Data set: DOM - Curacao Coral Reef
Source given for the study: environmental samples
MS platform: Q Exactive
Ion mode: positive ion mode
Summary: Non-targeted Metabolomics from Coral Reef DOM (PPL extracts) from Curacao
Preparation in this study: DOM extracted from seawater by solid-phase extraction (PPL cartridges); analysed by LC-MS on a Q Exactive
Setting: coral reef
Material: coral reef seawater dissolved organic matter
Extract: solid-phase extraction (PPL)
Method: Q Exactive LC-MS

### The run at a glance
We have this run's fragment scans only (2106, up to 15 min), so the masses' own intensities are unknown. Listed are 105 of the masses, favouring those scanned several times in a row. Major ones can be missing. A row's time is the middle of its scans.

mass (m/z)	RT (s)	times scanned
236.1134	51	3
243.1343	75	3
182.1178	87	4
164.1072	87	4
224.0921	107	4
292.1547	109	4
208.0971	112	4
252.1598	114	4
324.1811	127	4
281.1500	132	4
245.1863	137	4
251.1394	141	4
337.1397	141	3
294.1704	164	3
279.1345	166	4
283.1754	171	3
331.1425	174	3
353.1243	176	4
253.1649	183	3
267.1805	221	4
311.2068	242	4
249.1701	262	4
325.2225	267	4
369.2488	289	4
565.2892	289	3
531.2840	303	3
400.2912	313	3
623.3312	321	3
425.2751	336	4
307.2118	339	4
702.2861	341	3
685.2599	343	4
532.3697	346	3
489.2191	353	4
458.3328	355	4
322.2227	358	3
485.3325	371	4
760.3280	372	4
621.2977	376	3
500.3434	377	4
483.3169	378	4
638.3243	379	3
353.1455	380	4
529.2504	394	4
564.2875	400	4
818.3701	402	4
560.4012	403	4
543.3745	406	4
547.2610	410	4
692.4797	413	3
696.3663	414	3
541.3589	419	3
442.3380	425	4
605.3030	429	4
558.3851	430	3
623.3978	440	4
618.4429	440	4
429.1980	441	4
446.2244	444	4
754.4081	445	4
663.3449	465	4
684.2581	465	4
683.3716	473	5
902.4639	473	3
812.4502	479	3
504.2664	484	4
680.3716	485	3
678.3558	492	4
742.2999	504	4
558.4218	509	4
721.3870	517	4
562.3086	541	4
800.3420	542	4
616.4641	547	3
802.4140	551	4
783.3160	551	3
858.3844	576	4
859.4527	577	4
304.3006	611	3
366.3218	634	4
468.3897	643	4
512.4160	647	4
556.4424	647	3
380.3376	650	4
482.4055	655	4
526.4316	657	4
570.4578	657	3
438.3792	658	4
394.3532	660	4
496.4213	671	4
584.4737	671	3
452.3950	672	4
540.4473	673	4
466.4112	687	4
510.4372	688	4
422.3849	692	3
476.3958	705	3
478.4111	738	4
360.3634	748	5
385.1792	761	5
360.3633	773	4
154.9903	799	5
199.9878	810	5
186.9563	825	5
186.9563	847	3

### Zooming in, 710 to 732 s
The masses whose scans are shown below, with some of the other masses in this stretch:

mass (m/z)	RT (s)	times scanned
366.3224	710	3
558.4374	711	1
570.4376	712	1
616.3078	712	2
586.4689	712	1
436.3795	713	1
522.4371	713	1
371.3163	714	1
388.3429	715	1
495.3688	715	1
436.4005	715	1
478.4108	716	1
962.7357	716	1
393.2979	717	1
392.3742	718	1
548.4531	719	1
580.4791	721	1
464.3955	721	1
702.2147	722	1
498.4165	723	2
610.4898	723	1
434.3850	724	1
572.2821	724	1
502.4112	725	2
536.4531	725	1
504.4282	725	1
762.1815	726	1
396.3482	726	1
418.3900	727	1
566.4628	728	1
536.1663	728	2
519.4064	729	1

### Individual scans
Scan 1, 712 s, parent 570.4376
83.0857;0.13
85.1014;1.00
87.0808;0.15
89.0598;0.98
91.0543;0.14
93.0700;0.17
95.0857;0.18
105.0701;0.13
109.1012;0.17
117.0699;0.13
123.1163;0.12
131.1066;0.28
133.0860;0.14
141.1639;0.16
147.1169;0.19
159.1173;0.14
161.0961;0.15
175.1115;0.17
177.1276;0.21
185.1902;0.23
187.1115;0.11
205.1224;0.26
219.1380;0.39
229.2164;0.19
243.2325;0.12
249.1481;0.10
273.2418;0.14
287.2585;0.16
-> Best ion formula, uncertain: C32H60NO7+. (p = 0.62).
Peak formulas, by exact mass: 83.0857: C6H11+ | 85.1014: C6H13+ | 87.0808: C5H11O+ | 91.0543: C7H7+ | 93.0700: C7H9+ | 95.0857: C7H11+ | 105.0701: C8H9+ | 109.1012: C8H13+ | 117.0699: C9H9+ | 123.1163: C9H15+ | 131.1066: C7H15O2+ | 141.1639: C10H21+ | 147.1169: C11H15+ | 159.1173: C12H15+ | 161.0961: C11H13O+ | 175.1115: C12H15O+ | 177.1276: C12H17O+ | 185.1902: C12H25O+ | 187.1115: C13H15O+ | 205.1224: C13H17O2+ | 219.1380: C14H19O2+ | 229.2164: C14H29O2+ | 243.2325: C15H31O2+ | 249.1481: C15H21O3+ | 273.2418: C16H33O3+ | 287.2585: C17H35O3+

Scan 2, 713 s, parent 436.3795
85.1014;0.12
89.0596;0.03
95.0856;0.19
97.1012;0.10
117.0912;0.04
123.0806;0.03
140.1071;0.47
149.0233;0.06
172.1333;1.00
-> C27H50NO3+; most likely C27H49NO3 as [M+H]+. No structure assigned. (p = 0.95).
Peak formulas, by exact mass: 85.1014: C6H13+ | 95.0856: C7H11+ | 97.1012: C7H13+ | 140.1071: C8H14NO+ | 172.1333: C9H18NO2+

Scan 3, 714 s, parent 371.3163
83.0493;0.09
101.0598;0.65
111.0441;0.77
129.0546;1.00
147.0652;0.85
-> Putatively Di(2-ethylhexyl) adipate (C22H42O4, [M+H]+): CCCCC(CC)COC(=O)CCCCC(=O)OCC(CC)CCCC.
Peak formulas, by exact mass: 83.0493: C5H7O+ | 101.0598: C5H9O2+ | 111.0441: C6H7O2+ | 129.0546: C6H9O3+ | 147.0652: C6H11O4+

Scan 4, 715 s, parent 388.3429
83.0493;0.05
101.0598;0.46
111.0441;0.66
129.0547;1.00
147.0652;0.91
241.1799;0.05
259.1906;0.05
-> Comes out with scan 3, and together they fit one molecule, C22H42O4, as [M+H]+ there and [M+NH4]+ here. So this ion is probably C22H46NO4+.
Peak formulas, by exact mass: 83.0493: C5H7O+ | 101.0598: C5H9O2+ | 111.0441: C6H7O2+ | 129.0547: C6H9O3+ | 147.0652: C6H11O4+ | 259.1906: C14H27O4+ loss of C8H19N

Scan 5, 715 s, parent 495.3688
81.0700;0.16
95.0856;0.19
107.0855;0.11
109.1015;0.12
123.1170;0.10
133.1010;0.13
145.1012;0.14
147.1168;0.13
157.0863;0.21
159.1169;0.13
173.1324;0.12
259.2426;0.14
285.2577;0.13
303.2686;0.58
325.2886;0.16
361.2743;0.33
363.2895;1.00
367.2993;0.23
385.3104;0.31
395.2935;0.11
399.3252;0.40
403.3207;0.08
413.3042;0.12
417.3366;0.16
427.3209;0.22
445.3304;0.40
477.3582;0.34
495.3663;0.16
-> C29H51O6+; most likely C29H50O6 as [M+H]+. No structure assigned. (p = 0.95).
Peak formulas, by exact mass: 81.0700: C6H9+ | 95.0856: C7H11+ | 107.0855: C8H11+ | 109.1015: C8H13+ | 123.1170: C9H15+ | 133.1010: C10H13+ | 145.1012: C11H13+ | 147.1168: C11H15+ | 157.0863: C8H13O3+ | 159.1169: C12H15+ | 173.1324: C13H17+ | 259.2426: C19H31+ | 285.2577: C21H33+ | 303.2686: C21H35O+ loss of C8H16O5 | 361.2743: C23H37O3+ loss of C6H14O3 | 363.2895: C23H39O3+ loss of C6H12O3 | 367.2993: C26H39O+ | 385.3104: C26H41O2+ | 395.2935: C27H39O2+ | 399.3252: C27H43O2+ | 403.3207: C26H43O3+ loss of C3H8O3 | 413.3042: C27H41O3+ | 417.3366: C27H45O3+ loss of C2H6O3 | 427.3209: C28H43O3+ | 445.3304: C28H45O4+ | 477.3582: C29H49O5+ loss of H2O | 495.3663: C29H51O6+ (precursor)

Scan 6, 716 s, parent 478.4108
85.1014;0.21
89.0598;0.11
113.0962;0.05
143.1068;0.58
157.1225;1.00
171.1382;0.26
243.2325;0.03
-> Best ion formula, uncertain: C26H56NO6+. (p = 0.67).
Peak formulas, by exact mass: 85.1014: C6H13+ | 113.0962: C7H13O+ | 143.1068: C8H15O2+ | 157.1225: C9H17O2+ | 171.1382: C10H19O2+

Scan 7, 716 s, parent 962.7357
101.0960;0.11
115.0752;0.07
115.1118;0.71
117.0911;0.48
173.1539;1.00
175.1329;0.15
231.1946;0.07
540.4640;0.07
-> Best ion formula, uncertain: C49H104NO16+. (p = 0.50).
Possible structures for C49H100O16 [M+NH4]+ (probability): CCCCOCC(C)OCC(C)OCC(C)OCC(C)OCC(C)OCC(C)OCC(C)OCC(C)OCC(C)OCC(C)OCC(C)OCC(C)OCC(C)OCC(C)OCC(C)O (in silico): 0.13 | none of these: 0.87
Peak formulas, by exact mass: 101.0960: C6H13O+ | 115.0752: C6H11O2+ | 115.1118: C7H15O+ | 117.0911: C6H13O2+ | 173.1539: C10H21O2+ | 175.1329: C9H19O3+

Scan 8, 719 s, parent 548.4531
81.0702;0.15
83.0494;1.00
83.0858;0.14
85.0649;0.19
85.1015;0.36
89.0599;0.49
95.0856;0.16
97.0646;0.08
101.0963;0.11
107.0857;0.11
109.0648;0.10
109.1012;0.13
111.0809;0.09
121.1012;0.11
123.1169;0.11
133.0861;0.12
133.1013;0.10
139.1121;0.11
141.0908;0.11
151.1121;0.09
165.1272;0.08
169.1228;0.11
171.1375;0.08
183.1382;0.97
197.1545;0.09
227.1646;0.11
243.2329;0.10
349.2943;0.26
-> Best ion formula, uncertain: C30H62NO7+. (p = 0.58).
Peak formulas, by exact mass: 81.0702: C6H9+ | 83.0494: C5H7O+ | 83.0858: C6H11+ | 85.0649: C5H9O+ | 85.1015: C6H13+ | 95.0856: C7H11+ | 97.0646: C6H9O+ | 101.0963: C6H13O+ | 107.0857: C8H11+ | 109.0648: C7H9O+ | 109.1012: C8H13+ | 111.0809: C7H11O+ | 121.1012: C9H13+ | 123.1169: C9H15+ | 133.1013: C10H13+ | 139.1121: C9H15O+ | 141.0908: C8H13O2+ | 151.1121: C10H15O+ | 165.1272: C11H17O+ | 169.1228: C10H17O2+ | 171.1375: C10H19O2+ | 183.1382: C11H19O2+ | 197.1545: C12H21O2+ | 227.1646: C13H23O3+ | 243.2329: C15H31O2+ | 349.2943: C19H41O5+ loss of C11H21NO2

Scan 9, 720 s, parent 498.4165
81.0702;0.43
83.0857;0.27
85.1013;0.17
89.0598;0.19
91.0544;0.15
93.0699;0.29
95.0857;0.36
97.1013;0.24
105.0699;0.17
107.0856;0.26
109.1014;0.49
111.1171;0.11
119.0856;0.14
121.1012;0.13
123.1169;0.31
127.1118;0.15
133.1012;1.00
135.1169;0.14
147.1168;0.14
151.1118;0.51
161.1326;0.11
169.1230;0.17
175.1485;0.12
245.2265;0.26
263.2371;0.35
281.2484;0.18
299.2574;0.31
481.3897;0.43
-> C29H56NO5+; most likely C29H52O5 as [M+NH4]+. No structure assigned. (p = 0.98).
Peak formulas, by exact mass: 81.0702: C6H9+ | 83.0857: C6H11+ | 85.1013: C6H13+ | 91.0544: C7H7+ | 93.0699: C7H9+ | 95.0857: C7H11+ | 97.1013: C7H13+ | 105.0699: C8H9+ | 107.0856: C8H11+ | 109.1014: C8H13+ | 111.1171: C8H15+ | 119.0856: C9H11+ | 121.1012: C9H13+ | 123.1169: C9H15+ | 127.1118: C8H15O+ | 133.1012: C10H13+ | 135.1169: C10H15+ | 147.1168: C11H15+ | 151.1118: C10H15O+ | 161.1326: C12H17+ | 169.1230: C10H17O2+ | 175.1485: C13H19+ | 245.2265: C18H29+ | 263.2371: C18H31O+ | 281.2484: C18H33O2+ | 299.2574: C18H35O3+ loss of C11H21NO2 | 481.3897: C29H53O5+ loss of NH3

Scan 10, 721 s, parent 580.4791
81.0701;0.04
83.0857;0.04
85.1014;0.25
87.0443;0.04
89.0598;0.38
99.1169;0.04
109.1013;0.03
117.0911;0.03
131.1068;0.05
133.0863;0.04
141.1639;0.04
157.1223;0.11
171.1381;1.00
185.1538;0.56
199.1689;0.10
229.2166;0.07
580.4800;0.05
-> Tentatively CCCCCCCCCCOCCOCCOCCOCCOCCOCCOC(=O)CCCCCCCC or a related isomer (C31H62O8, [M+NH4]+). (p = 0.50).
Possible structures for C31H62O8 [M+NH4]+ (probability): CCCCCCCCCCOCCOCCOCCOCCOCCOCCOC(=O)CCCCCCCC: 0.11 | none of these: 0.89
Peak formulas, by exact mass: 83.0857: C6H11+ | 85.1014: C6H13+ | 131.1068: C7H15O2+ | 157.1223: C9H17O2+ | 171.1381: C10H19O2+ | 185.1538: C11H21O2+ | 199.1689: C12H23O2+ | 229.2166: C14H29O2+ | 580.4800: C31H66NO8+ (precursor)

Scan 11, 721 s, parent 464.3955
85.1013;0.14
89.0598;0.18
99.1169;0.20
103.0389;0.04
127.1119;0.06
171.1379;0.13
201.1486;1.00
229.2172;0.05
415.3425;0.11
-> Tentative formulas, best first: C25H54NO6+, score 0.81. Top candidate: [M+NH4]+ of C25H50O6. If C25H54NO6+: assigned product ions: 415.3425 C24H47O5+, 229.2172 C14H29O2+, 201.1486 C11H21O3+, 171.1379 C10H19O2+, 127.1119 C8H15O+, 99.1169 C7H15+, 85.1013 C6H13+. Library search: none.

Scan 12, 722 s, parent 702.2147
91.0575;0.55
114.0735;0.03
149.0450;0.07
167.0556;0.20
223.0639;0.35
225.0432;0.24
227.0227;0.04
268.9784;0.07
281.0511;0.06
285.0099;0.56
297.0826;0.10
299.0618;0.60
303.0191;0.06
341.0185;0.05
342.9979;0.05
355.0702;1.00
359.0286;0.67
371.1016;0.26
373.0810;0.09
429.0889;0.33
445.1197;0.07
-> Likely siloxane background ion. (p = 0.95)

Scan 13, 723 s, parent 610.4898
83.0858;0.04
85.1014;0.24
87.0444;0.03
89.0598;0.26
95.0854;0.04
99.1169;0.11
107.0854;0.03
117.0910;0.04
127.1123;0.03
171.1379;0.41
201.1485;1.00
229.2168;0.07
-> Tentative formulas, best first: C32H68NO9+, score 0.56. Top candidate: [M+NH4]+ of C32H64O9. If C32H68NO9+: fragments: 229.2168 C14H29O2+, 201.1485 C11H21O3+, 171.1379 C10H19O2+, 99.1169 C7H15+, 85.1014 C6H13+. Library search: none.

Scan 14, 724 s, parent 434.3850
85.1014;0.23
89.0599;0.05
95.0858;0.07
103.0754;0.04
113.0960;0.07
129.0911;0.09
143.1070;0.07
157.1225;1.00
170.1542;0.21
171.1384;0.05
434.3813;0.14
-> Best ion formula, uncertain: C24H52NO5+. This ion alone may not settle the call. (p = 0.56).
Peak formulas, by exact mass: 85.1014: C6H13+ | 95.0858: C7H11+ | 113.0960: C7H13O+ | 129.0911: C7H13O2+ | 143.1070: C8H15O2+ | 157.1225: C9H17O2+ | 170.1542: C10H20NO+ | 171.1384: C10H19O2+ | 434.3813: C24H52NO5+ (precursor)

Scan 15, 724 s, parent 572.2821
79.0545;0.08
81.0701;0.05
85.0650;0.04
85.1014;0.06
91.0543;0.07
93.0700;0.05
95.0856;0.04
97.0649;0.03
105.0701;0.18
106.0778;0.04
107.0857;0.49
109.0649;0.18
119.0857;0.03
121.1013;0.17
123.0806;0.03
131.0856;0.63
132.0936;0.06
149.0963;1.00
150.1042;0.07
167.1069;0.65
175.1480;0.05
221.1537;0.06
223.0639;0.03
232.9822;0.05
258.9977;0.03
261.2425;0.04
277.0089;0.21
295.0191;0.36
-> By mass alone: 149.0963 C10H13O+, 131.0856 C10H11+, 121.1013 C9H13+, 109.0649 C7H9O+, 107.0857 C8H11+, 105.0701 C8H9+, 91.0543 C7H7+, 85.1014 C6H13+, 81.0701 C6H9+, 79.0545 C6H7+. Tentative formulas, best first: C26H42N3O11+, score 0.17. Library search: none.

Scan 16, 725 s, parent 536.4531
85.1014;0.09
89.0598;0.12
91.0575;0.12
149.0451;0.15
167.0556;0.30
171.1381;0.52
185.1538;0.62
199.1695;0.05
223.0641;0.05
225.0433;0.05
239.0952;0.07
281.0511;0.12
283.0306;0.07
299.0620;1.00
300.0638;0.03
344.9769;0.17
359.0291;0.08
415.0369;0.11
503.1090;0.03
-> By mass alone: 171.1381 C10H19O2+, 89.0598 C4H9O2+, 85.1014 C6H13+. No confident formula. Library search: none.

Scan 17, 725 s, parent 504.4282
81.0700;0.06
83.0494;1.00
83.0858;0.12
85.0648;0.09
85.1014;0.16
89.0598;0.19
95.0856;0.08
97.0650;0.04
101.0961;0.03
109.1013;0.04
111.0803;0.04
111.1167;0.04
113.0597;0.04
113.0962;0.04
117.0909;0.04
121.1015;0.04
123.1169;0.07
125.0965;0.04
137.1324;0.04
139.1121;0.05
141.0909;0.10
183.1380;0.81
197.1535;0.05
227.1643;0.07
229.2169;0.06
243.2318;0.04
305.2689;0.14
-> C28H58NO6+; most likely C28H54O6 as [M+NH4]+. No structure assigned. (p = 0.98).
Peak formulas, by exact mass: 81.0700: C6H9+ | 83.0494: C5H7O+ | 83.0858: C6H11+ | 85.0648: C5H9O+ | 85.1014: C6H13+ | 95.0856: C7H11+ | 113.0597: C6H9O2+ | 123.1169: C9H15+ | 139.1121: C9H15O+ | 141.0909: C8H13O2+ | 183.1380: C11H19O2+ | 197.1535: C12H21O2+ | 227.1643: C13H23O3+ | 229.2169: C14H29O2+ | 243.2318: C15H31O2+ | 305.2689: C17H37O4+ loss of C11H21NO2

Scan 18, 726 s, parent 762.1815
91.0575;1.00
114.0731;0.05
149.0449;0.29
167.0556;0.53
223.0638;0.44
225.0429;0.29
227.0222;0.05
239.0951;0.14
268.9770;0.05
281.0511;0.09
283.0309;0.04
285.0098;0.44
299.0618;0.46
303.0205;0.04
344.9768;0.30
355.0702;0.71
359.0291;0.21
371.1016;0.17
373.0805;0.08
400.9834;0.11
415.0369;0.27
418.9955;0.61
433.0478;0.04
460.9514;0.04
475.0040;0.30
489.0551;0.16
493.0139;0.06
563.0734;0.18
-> Likely siloxane background ion. (p = 0.95)

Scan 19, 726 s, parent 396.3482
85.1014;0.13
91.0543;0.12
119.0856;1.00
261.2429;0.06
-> Ion formula C24H46NO3+; adduct and structure open. (p = 0.96).
Peak formulas, by exact mass: 85.1014: C6H13+ | 91.0543: C7H7+ | 119.0856: C9H11+ | 261.2429: C15H33O3+ loss of C9H13N

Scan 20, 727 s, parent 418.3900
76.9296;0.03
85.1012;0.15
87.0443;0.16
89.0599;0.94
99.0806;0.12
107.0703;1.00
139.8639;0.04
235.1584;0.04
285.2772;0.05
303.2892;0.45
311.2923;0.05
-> Ion formula C24H52NO4+; adduct and structure open. (p = 0.94).
Peak formulas, by exact mass: 85.1012: C6H13+ | 87.0443: C4H7O2+ | 99.0806: C6H11O+ | 107.0703: C4H11O3+ | 303.2892: C18H39O3+ loss of C6H13NO

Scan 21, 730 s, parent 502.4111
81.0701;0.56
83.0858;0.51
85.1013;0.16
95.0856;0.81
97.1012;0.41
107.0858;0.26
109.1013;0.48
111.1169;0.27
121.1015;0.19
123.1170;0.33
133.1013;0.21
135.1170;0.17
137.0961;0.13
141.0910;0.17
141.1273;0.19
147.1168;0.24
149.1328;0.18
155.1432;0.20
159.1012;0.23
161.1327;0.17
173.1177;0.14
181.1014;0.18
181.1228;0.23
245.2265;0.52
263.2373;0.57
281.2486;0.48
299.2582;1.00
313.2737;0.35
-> Ion formula C28H56NO6+; adduct and structure open. (p = 0.95).
Peak formulas, by exact mass: 81.0701: C6H9+ | 83.0858: C6H11+ | 85.1013: C6H13+ | 95.0856: C7H11+ | 97.1012: C7H13+ | 107.0858: C8H11+ | 109.1013: C8H13+ | 111.1169: C8H15+ | 121.1015: C9H13+ | 123.1170: C9H15+ | 133.1013: C10H13+ | 135.1170: C10H15+ | 137.0961: C9H13O+ | 141.0910: C8H13O2+ | 141.1273: C9H17O+ | 147.1168: C11H15+ | 149.1328: C11H17+ | 155.1432: C10H19O+ | 159.1012: C8H15O3+ | 161.1327: C12H17+ | 173.1177: C9H17O3+ | 181.1014: C14H13+ | 181.1228: C11H17O2+ | 245.2265: C18H29+ | 263.2373: C18H31O+ | 281.2486: C18H33O2+ | 299.2582: C18H35O3+ | 313.2737: C19H37O3+ loss of C9H19NO3

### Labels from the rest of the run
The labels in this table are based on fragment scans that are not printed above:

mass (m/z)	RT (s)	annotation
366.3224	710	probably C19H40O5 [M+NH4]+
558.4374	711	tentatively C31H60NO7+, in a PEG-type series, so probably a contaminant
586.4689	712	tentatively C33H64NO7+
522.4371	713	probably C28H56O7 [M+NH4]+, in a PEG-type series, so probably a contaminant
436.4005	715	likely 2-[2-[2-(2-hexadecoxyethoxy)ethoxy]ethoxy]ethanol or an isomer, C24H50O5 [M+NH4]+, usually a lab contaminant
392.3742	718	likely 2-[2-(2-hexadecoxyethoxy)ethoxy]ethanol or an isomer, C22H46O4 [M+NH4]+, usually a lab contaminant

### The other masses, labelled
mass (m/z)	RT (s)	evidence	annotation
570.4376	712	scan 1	tentatively C32H60NO7+
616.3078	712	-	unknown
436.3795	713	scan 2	probably C27H49NO3 [M+H]+
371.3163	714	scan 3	putatively Di(2-ethylhexyl) adipate, C22H42O4 [M+H]+, usually a lab contaminant
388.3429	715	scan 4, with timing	probably [M+NH4]+ of the molecule that gives 371.3163 (putatively Di(2-ethylhexyl) adipate), usually a lab contaminant
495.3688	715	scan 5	probably C29H50O6 [M+H]+
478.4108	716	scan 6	tentatively C26H56NO6+, in a PEG-type series, so probably a contaminant
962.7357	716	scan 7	tentatively C49H104NO16+
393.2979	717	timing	probably [M+Na]+ of the molecule that gives 371.3163 (putatively Di(2-ethylhexyl) adipate), usually a lab contaminant
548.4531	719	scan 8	tentatively C30H62NO7+
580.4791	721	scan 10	tentatively CCCCCCCCCCOCCOCCOCCOCCOCCOCCOC(=O)CCCCCCCC or an isomer, C31H62O8 [M+NH4]+, usually a lab contaminant
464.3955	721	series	probably a PEG-type polymer or detergent, one of a series 44.026 Da apart in neutral mass
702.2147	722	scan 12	probably a siloxane background ion
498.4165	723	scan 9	probably C29H52O5 [M+NH4]+
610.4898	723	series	probably a PEG-type polymer or detergent, one of a series 44.026 Da apart in neutral mass
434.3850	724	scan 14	tentatively C24H52NO5+, in a PEG-type series, so probably a contaminant
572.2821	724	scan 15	unknown
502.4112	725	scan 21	C28H56NO6+
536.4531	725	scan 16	unknown
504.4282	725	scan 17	probably C28H54O6 [M+NH4]+
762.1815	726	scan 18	probably a siloxane background ion
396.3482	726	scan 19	C24H46NO3+
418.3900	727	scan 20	C24H52NO4+
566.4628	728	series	probably a PEG-type polymer or detergent, one of a series 44.026 Da apart in neutral mass
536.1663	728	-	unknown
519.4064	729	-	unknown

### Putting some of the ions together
- At 714 s, 3 masses probably come from one molecule, putatively Di(2-ethylhexyl) adipate (C22H42O4), usually a lab contaminant: 371.3163 [M+H]+, 393.2979 [M+Na]+ and 388.3429 [M+NH4]+.